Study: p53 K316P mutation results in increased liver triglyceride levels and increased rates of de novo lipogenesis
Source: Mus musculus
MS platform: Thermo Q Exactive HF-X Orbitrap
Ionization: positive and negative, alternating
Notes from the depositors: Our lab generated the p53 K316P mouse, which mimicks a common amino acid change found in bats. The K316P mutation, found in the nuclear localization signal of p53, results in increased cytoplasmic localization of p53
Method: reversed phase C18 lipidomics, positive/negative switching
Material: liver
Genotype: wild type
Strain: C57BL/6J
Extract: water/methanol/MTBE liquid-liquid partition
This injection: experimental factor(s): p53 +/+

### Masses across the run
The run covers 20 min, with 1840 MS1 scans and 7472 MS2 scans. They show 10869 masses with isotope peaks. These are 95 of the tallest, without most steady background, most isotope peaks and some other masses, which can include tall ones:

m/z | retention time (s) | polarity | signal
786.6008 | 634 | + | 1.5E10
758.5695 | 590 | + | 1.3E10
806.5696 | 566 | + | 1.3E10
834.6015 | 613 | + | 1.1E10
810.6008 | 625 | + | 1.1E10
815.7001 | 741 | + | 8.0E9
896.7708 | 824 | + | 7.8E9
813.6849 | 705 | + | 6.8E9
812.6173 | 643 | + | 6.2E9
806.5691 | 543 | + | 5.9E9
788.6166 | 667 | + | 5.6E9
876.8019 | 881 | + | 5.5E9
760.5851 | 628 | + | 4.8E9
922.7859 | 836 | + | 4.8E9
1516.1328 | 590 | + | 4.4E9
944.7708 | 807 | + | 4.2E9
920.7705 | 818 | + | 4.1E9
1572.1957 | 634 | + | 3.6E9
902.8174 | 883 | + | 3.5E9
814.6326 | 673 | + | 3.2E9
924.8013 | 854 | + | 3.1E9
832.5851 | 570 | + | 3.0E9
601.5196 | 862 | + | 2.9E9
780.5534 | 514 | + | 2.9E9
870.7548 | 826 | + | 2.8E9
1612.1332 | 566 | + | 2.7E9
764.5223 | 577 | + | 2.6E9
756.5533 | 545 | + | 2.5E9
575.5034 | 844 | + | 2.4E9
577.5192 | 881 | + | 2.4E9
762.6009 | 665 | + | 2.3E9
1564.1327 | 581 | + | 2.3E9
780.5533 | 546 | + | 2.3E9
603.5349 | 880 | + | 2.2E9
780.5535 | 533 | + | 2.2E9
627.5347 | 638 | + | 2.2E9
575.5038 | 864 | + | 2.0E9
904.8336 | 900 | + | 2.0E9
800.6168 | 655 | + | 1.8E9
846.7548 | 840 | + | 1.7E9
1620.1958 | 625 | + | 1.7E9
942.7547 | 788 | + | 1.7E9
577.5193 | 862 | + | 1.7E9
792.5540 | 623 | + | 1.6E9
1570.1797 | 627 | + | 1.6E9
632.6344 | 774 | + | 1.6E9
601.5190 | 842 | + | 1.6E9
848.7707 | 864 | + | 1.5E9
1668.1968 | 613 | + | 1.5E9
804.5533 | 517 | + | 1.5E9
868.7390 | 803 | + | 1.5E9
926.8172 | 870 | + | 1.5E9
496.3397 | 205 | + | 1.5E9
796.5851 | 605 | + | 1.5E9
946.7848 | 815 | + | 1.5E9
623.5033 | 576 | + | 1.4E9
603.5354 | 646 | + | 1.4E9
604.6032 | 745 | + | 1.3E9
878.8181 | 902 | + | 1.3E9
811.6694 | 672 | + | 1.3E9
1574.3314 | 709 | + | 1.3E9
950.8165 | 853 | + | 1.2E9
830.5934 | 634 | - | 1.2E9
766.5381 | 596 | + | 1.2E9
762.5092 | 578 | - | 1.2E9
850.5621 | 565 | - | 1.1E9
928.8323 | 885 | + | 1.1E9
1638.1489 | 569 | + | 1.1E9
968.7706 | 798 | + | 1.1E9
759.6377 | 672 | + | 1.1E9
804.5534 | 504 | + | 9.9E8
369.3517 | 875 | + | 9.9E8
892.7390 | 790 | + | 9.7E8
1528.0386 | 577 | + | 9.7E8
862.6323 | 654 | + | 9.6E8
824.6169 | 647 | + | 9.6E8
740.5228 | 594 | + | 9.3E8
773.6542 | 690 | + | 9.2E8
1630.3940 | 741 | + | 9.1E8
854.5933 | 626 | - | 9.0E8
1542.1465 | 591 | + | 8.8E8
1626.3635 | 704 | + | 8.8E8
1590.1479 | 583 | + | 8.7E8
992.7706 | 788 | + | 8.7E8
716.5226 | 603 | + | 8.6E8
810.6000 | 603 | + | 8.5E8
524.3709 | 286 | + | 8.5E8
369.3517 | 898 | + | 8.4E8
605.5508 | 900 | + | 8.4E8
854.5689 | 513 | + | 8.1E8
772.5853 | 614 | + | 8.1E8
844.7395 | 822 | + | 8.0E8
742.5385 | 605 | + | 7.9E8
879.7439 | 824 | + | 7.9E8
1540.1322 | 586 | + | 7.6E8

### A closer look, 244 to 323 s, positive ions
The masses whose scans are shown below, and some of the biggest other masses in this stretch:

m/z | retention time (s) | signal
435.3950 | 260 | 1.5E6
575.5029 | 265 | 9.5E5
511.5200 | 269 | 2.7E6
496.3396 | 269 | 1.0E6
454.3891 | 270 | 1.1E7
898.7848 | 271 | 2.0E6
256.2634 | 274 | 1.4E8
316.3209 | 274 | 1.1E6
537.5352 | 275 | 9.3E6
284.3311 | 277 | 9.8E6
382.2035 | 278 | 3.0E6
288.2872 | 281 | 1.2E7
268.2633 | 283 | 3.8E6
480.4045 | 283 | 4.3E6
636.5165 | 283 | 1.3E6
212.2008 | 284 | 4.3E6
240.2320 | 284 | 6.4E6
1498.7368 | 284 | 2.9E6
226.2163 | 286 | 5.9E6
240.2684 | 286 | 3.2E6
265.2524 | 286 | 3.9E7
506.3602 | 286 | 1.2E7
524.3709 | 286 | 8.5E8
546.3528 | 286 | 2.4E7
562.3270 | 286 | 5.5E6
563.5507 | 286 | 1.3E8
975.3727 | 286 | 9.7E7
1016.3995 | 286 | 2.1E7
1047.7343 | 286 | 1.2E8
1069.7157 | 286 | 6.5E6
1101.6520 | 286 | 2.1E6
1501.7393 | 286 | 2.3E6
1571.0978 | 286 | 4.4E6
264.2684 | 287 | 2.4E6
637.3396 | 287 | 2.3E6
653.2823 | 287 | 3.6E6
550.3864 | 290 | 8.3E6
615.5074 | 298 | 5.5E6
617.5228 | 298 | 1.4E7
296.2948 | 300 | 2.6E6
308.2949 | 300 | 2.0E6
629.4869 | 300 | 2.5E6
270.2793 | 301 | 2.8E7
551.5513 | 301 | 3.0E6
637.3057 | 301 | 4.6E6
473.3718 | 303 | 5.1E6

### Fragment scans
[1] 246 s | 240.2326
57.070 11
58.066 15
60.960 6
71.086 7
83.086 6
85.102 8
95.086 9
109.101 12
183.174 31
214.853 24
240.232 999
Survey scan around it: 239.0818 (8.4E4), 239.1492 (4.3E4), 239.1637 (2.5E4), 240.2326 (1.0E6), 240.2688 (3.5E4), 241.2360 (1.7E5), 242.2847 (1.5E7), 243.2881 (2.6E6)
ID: The ion is C15H30NO+.
Chance of each structure: Lauric isopropanolamide, CCCCCCCCCCCC(=O)NCC(C)O as [M+H-H2O]+ (0.07); N-cyclopropyldodecanamide, CCCCCCCCCCCC(=O)NC1CC1 as [M+H]+ (0.05); not listed (0.88)
Peak assignments: m/z 240.232 C15H30NO+ (precursor); m/z 183.174 C12H23O+ (loss of C3H7N); m/z 109.101 C8H13+; m/z 95.086 C7H11+; m/z 85.102 C6H13+; m/z 83.086 C6H11+; m/z 71.086 C5H11+; m/z 58.066 C3H8N+; m/z 57.070 C4H9+

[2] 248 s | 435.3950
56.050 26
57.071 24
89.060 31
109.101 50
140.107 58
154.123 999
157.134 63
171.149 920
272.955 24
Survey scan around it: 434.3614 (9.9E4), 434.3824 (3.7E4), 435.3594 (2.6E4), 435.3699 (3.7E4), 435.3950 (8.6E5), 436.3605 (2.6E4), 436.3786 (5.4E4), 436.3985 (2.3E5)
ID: The ion is C27H51N2O2+.
Peak assignments: m/z 171.149 C9H19N2O+; m/z 157.134 C8H17N2O+; m/z 154.123 C9H16NO+; m/z 140.107 C8H14NO+; m/z 109.101 C8H13+

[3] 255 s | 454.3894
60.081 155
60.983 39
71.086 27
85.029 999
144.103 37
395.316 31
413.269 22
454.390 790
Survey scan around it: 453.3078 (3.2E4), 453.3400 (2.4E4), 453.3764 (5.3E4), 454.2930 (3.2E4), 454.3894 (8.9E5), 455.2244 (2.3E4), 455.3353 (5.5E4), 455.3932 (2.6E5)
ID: Level 3: CAR 20:1 | C27H51NO4 | [M+H]+. The chain is known only by its carbons and double bonds.
Peak assignments: m/z 454.390 C27H52NO4+ (precursor); m/z 85.029 C4H5O2+; m/z 60.081 C3H10N+

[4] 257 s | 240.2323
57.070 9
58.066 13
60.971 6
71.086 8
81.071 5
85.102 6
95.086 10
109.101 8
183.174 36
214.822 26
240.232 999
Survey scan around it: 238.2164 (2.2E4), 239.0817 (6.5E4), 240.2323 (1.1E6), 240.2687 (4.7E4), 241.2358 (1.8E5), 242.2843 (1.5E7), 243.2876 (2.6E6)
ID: The ion is C15H30NO+.
Chance of each structure: Lauric isopropanolamide, CCCCCCCCCCCC(=O)NCC(C)O as [M+H-H2O]+ (0.17); N-cyclopropyldodecanamide, CCCCCCCCCCCC(=O)NC1CC1 as [M+H]+ (0.09); not listed (0.74)
Peak assignments: m/z 240.232 C15H30NO+ (precursor); m/z 183.174 C12H23O+ (loss of C3H7N); m/z 109.101 C8H13+; m/z 95.086 C7H11+; m/z 85.102 C6H13+; m/z 81.071 C6H9+; m/z 71.086 C5H11+; m/z 58.066 C3H8N+; m/z 57.070 C4H9+

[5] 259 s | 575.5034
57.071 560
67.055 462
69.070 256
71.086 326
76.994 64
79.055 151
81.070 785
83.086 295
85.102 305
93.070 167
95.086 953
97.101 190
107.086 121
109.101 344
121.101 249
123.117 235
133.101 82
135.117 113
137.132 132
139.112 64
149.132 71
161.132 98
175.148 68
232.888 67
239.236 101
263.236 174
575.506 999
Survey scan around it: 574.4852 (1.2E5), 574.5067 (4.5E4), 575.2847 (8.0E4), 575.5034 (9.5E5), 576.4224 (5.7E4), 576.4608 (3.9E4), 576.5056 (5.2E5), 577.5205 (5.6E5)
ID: The ion is C37H67O4+.
Peak assignments: m/z 575.506 C37H67O4+ (precursor); m/z 175.148 C13H19+; m/z 149.132 C11H17+; m/z 139.112 C9H15O+; m/z 137.132 C10H17+; m/z 135.117 C10H15+; m/z 123.117 C9H15+; m/z 121.101 C9H13+; m/z 109.101 C8H13+; m/z 107.086 C8H11+; m/z 97.101 C7H13+; m/z 95.086 C7H11+; m/z 93.070 C7H9+; m/z 85.102 C6H13+; m/z 83.086 C6H11+; m/z 81.070 C6H9+; m/z 79.055 C6H7+; m/z 71.086 C5H11+; m/z 69.070 C5H9+; m/z 67.055 C5H7+; m/z 57.071 C4H9+

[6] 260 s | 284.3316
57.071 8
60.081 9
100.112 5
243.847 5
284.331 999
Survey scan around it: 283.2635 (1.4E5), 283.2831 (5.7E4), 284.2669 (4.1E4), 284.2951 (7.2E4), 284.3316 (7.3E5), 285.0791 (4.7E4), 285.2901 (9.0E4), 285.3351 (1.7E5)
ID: The ion is C19H42N+.
Peak assignments: m/z 284.331 C19H42N+ (precursor); m/z 100.112 C6H14N+; m/z 60.081 C3H10N+; m/z 57.071 C4H9+

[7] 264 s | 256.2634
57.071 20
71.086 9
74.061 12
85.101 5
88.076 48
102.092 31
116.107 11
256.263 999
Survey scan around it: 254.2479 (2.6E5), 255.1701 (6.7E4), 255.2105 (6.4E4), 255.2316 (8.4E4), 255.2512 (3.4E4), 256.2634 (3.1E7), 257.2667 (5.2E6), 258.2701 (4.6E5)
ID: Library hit: Palmitamide; C16H33NO; [M+H]+; CCCCCCCCCCCCCCCC(N)=O. Lipid shorthand: FA 16:0 amide. Chain, branch and double-bond positions are not determined.
Peak assignments: m/z 256.263 C16H34NO+ (precursor); m/z 116.107 C6H14NO+; m/z 102.092 C5H12NO+; m/z 88.076 C4H10NO+; m/z 85.101 C6H13+; m/z 74.061 C3H8NO+; m/z 71.086 C5H11+; m/z 57.071 C4H9+

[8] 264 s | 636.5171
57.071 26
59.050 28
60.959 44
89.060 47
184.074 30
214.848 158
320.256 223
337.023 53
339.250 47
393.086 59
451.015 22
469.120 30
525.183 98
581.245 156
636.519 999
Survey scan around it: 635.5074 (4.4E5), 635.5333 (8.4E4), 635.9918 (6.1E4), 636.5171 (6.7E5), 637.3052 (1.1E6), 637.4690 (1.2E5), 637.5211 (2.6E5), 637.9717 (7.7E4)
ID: Low-mass fragments fit 89.060 C4H9O2+, 59.050 C3H7O+, 57.071 C4H9+. Often a marker: 89.060 (polyethylene glycol unit); isomers are possible.

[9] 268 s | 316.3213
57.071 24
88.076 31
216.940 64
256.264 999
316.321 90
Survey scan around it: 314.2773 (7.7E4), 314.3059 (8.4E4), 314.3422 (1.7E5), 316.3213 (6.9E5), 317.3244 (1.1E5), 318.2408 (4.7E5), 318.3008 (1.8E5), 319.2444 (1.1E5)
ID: The ion is C19H42NO2+.
Chance of each structure for C19H38O2 [M+NH4]+: FA 19:0, CCCCCCCCCCCCCCCCCCC(=O)O (0.29); Methyl stearate, CCCCCCCCCCCCCCCCCC(=O)OC (0.07); not listed (0.64)
Peak assignments: m/z 316.321 C19H42NO2+ (precursor); m/z 256.264 C16H34NO+ (loss of C3H8O)

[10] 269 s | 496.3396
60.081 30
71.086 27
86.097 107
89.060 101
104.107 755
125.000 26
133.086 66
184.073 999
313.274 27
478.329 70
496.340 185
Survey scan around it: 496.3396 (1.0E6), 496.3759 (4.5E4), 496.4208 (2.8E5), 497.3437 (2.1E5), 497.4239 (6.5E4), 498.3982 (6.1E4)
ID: [M+H]+ of LPC 16:0, C24H50NO7P (rule-based lipid annotation). Branching and the place of the chain on the backbone are not determined.
Peak assignments: m/z 496.340 C24H51NO7P+ (precursor); m/z 478.329 C24H49NO6P+ (loss of H2O); m/z 184.073 C5H15NO4P+; m/z 104.107 C5H14NO+; m/z 86.097 C5H12N+

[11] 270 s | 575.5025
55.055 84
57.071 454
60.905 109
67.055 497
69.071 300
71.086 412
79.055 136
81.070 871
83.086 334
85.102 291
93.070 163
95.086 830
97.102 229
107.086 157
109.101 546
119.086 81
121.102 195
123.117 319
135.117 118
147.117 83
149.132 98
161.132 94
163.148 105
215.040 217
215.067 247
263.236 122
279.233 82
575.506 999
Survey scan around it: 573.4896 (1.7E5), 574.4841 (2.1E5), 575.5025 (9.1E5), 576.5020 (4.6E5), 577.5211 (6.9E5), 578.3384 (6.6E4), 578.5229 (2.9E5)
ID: The ion is C37H67O4+. Likely class: Glycerolipids.
Peak assignments: m/z 575.506 C37H67O4+ (precursor); m/z 279.233 C18H31O2+; m/z 163.148 C12H19+; m/z 161.132 C12H17+; m/z 149.132 C11H17+; m/z 147.117 C11H15+; m/z 135.117 C10H15+; m/z 123.117 C9H15+; m/z 121.102 C9H13+; m/z 119.086 C9H11+; m/z 109.101 C8H13+; m/z 107.086 C8H11+; m/z 97.102 C7H13+; m/z 95.086 C7H11+; m/z 93.070 C7H9+; m/z 85.102 C6H13+; m/z 83.086 C6H11+; m/z 81.070 C6H9+; m/z 79.055 C6H7+; m/z 71.086 C5H11+; m/z 69.071 C5H9+; m/z 67.055 C5H7+; m/z 57.071 C4H9+; m/z 55.055 C4H7+

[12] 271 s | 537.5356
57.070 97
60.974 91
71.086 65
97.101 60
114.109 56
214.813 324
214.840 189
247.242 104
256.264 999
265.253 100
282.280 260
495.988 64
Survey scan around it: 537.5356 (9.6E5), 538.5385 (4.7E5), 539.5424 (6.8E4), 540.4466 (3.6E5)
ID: C34H69N2O2+; most likely C34H68N2O2 as [M+H]+. No structure assigned.
Chance of each structure for C34H68N2O2 [M+H]+: N-[1-(hexadecanoylamino)ethyl]hexadecanamide, CCCCCCCCCCCCCCCC(=O)NC(C)NC(=O)CCCCCCCCCCCCCCC (0.16); not listed (0.84)
Peak assignments: m/z 282.280 C18H36NO+; m/z 265.253 C18H33O+; m/z 256.264 C16H34NO+; m/z 97.101 C7H13+; m/z 71.086 C5H11+; m/z 57.070 C4H9+

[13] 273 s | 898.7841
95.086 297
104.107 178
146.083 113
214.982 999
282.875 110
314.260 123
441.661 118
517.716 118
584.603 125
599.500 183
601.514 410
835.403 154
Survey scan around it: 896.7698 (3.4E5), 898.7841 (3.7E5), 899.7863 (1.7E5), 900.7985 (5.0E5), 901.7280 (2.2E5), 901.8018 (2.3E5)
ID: Low-mass fragments fit 104.107 C5H14NO+, 95.086 C7H11+. Often a marker: 104.107 (choline); isomers are possible.

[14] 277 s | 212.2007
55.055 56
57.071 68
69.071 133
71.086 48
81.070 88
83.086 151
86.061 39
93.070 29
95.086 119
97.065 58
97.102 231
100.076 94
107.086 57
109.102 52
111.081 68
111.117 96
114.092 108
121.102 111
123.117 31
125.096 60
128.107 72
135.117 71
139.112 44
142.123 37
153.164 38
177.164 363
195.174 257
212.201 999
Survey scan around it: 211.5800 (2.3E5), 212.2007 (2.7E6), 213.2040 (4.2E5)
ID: The ion is C13H26NO+.
Peak assignments: m/z 212.201 C13H26NO+ (precursor); m/z 195.174 C13H23O+ (loss of NH3); m/z 177.164 C13H21+ (loss of H2O + NH3); m/z 153.164 C11H21+ (loss of C2H5NO); m/z 142.123 C8H16NO+ (loss of C5H10); m/z 139.112 C9H15O+ (loss of C4H11N); m/z 135.117 C10H15+; m/z 128.107 C7H14NO+ (loss of C6H12); m/z 125.096 C8H13O+ (loss of C5H13N); m/z 123.117 C9H15+ (loss of C4H11NO); m/z 114.092 C6H12NO+ (loss of C7H14); m/z 111.117 C8H15+; m/z 111.081 C7H11O+; m/z 109.102 C8H13+; m/z 107.086 C8H11+; m/z 100.076 C5H10NO+; m/z 97.102 C7H13+; m/z 97.065 C6H9O+; m/z 95.086 C7H11+; m/z 93.070 C7H9+; m/z 86.061 C4H8NO+; m/z 83.086 C6H11+; m/z 81.070 C6H9+; m/z 71.086 C5H11+; m/z 69.071 C5H9+; m/z 57.071 C4H9+; m/z 55.055 C4H7+

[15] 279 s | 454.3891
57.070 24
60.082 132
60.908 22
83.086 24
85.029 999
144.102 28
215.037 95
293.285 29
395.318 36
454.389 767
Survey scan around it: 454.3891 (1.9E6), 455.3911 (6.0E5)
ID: acylcarnitine; CAR 20:1; C27H51NO4; [M+H]+.
Peak assignments: m/z 454.389 C27H52NO4+ (precursor); m/z 85.029 C4H5O2+; m/z 60.082 C3H10N+

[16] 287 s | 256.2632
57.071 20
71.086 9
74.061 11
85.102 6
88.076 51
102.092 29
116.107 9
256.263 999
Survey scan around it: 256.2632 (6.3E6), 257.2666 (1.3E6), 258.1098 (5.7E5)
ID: Palmitamide, C16H33NO, [M+H]+, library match (level 2). SMILES O=C(N)CCCCCCCCCCCCCCC Lipid shorthand: FA 16:0 amide. The spectrum does not place double bonds or branches.
Peak assignments: m/z 256.263 C16H34NO+ (precursor); m/z 116.107 C6H14NO+; m/z 102.092 C5H12NO+; m/z 88.076 C4H10NO+; m/z 85.102 C6H13+; m/z 74.061 C3H8NO+; m/z 71.086 C5H11+; m/z 57.071 C4H9+

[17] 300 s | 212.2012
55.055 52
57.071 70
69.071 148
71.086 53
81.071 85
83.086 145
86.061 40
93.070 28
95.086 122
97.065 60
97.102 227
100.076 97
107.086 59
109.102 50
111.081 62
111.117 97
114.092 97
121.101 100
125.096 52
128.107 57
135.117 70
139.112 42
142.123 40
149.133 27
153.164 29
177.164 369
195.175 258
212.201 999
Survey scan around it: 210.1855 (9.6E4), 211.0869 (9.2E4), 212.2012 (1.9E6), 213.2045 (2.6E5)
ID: The ion is C13H26NO+.
Peak assignments: m/z 212.201 C13H26NO+ (precursor); m/z 195.175 C13H23O+ (loss of NH3); m/z 177.164 C13H21+ (loss of H2O + NH3); m/z 153.164 C11H21+ (loss of C2H5NO); m/z 149.133 C11H17+; m/z 142.123 C8H16NO+ (loss of C5H10); m/z 139.112 C9H15O+ (loss of C4H11N); m/z 135.117 C10H15+; m/z 128.107 C7H14NO+ (loss of C6H12); m/z 125.096 C8H13O+ (loss of C5H13N); m/z 114.092 C6H12NO+ (loss of C7H14); m/z 111.117 C8H15+; m/z 111.081 C7H11O+; m/z 109.102 C8H13+; m/z 107.086 C8H11+; m/z 100.076 C5H10NO+; m/z 97.102 C7H13+; m/z 97.065 C6H9O+; m/z 95.086 C7H11+; m/z 93.070 C7H9+; m/z 86.061 C4H8NO+; m/z 83.086 C6H11+; m/z 81.071 C6H9+; m/z 71.086 C5H11+; m/z 69.071 C5H9+; m/z 57.071 C4H9+; m/z 55.055 C4H7+

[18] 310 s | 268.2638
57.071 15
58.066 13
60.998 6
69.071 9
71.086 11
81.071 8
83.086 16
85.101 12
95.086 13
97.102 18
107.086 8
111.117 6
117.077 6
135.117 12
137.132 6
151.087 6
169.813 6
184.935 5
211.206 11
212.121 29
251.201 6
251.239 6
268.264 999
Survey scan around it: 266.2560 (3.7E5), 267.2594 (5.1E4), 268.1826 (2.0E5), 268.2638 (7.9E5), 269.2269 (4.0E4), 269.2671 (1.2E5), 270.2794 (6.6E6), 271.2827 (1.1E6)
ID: The ion is C17H34NO+.
Peak assignments: m/z 268.264 C17H34NO+ (precursor); m/z 251.239 C17H31O+ (loss of NH3); m/z 211.206 C14H27O+ (loss of C3H7N); m/z 135.117 C10H15+; m/z 111.117 C8H15+; m/z 107.086 C8H11+; m/z 97.102 C7H13+; m/z 95.086 C7H11+; m/z 85.101 C6H13+; m/z 83.086 C6H11+; m/z 81.071 C6H9+; m/z 71.086 C5H11+; m/z 69.071 C5H9+; m/z 58.066 C3H8N+; m/z 57.071 C4H9+

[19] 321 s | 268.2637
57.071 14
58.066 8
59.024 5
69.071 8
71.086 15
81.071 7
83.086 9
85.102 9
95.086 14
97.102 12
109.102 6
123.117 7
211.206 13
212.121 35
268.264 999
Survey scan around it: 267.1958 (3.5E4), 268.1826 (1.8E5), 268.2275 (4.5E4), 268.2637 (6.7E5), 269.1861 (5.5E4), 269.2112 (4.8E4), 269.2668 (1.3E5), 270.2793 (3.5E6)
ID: The ion is C17H34NO+.
Peak assignments: m/z 268.264 C17H34NO+ (precursor); m/z 211.206 C14H27O+ (loss of C3H7N); m/z 123.117 C9H15+; m/z 109.102 C8H13+; m/z 97.102 C7H13+; m/z 95.086 C7H11+; m/z 85.102 C6H13+; m/z 83.086 C6H11+; m/z 81.071 C6H9+; m/z 71.086 C5H11+; m/z 69.071 C5H9+; m/z 58.066 C3H8N+; m/z 57.071 C4H9+

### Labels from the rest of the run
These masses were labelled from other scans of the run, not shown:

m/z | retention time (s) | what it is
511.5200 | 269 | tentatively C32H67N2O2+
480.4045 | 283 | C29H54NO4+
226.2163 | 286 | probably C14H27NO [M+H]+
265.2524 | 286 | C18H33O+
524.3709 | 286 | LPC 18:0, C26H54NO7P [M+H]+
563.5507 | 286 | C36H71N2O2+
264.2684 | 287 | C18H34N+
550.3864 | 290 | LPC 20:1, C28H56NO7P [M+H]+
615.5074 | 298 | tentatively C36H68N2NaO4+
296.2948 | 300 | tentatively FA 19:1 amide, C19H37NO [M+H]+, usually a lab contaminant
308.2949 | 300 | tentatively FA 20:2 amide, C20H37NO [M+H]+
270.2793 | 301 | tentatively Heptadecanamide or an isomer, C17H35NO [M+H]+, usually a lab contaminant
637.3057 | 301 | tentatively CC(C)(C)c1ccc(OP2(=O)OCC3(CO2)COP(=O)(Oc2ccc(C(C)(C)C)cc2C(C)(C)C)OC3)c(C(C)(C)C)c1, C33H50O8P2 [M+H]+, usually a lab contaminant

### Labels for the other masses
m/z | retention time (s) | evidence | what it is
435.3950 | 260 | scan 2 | C27H51N2O2+
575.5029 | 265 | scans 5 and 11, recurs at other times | C37H67O4+ (perhaps background, or a peak's tail)
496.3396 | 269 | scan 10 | LPC 16:0, C24H50NO7P [M+H]+
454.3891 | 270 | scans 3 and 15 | CAR 20:1, C27H51NO4 [M+H]+
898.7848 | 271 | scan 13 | unlabelled
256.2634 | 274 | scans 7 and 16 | putatively Palmitamide or an isomer, C16H33NO [M+H]+, usually a lab contaminant
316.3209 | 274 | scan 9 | C19H42NO2+
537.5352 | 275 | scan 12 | probably C34H68N2O2 [M+H]+
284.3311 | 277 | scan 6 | C19H42N+
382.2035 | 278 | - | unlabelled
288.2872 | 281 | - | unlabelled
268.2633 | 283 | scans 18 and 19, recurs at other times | C17H34NO+ (perhaps background, or a peak's tail)
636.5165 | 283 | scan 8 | unlabelled
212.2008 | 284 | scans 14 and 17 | C13H26NO+
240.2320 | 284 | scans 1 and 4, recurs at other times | C15H30NO+ (perhaps background, or a peak's tail)
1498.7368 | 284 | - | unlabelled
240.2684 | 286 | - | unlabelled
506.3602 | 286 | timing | probably [M+H-H2O]+ of the molecule that gives 524.3709 (LPC 18:0)
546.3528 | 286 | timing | probably [M+Na]+ of the molecule that gives 524.3709 (LPC 18:0)
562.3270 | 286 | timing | probably [M+K]+ of the molecule that gives 524.3709 (LPC 18:0)
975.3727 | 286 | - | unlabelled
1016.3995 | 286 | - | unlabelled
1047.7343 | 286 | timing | probably [2M+H]+ of the molecule that gives 524.3709 (LPC 18:0)
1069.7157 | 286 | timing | probably [2M+Na]+ of the molecule that gives 524.3709 (LPC 18:0)
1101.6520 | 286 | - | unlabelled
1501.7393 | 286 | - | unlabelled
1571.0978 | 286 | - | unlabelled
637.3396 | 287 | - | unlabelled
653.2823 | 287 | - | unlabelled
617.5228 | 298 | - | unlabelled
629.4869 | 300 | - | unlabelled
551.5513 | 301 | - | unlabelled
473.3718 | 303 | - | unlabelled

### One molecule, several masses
- At 286 s, 6 masses probably come from one molecule, LPC 18:0 (C26H54NO7P): 524.3709 [M+H]+, 546.3528 [M+Na]+, 562.3270 [M+K]+, 506.3602 [M+H-H2O]+, 1047.7343 [2M+H]+ and 1069.7157 [2M+Na]+.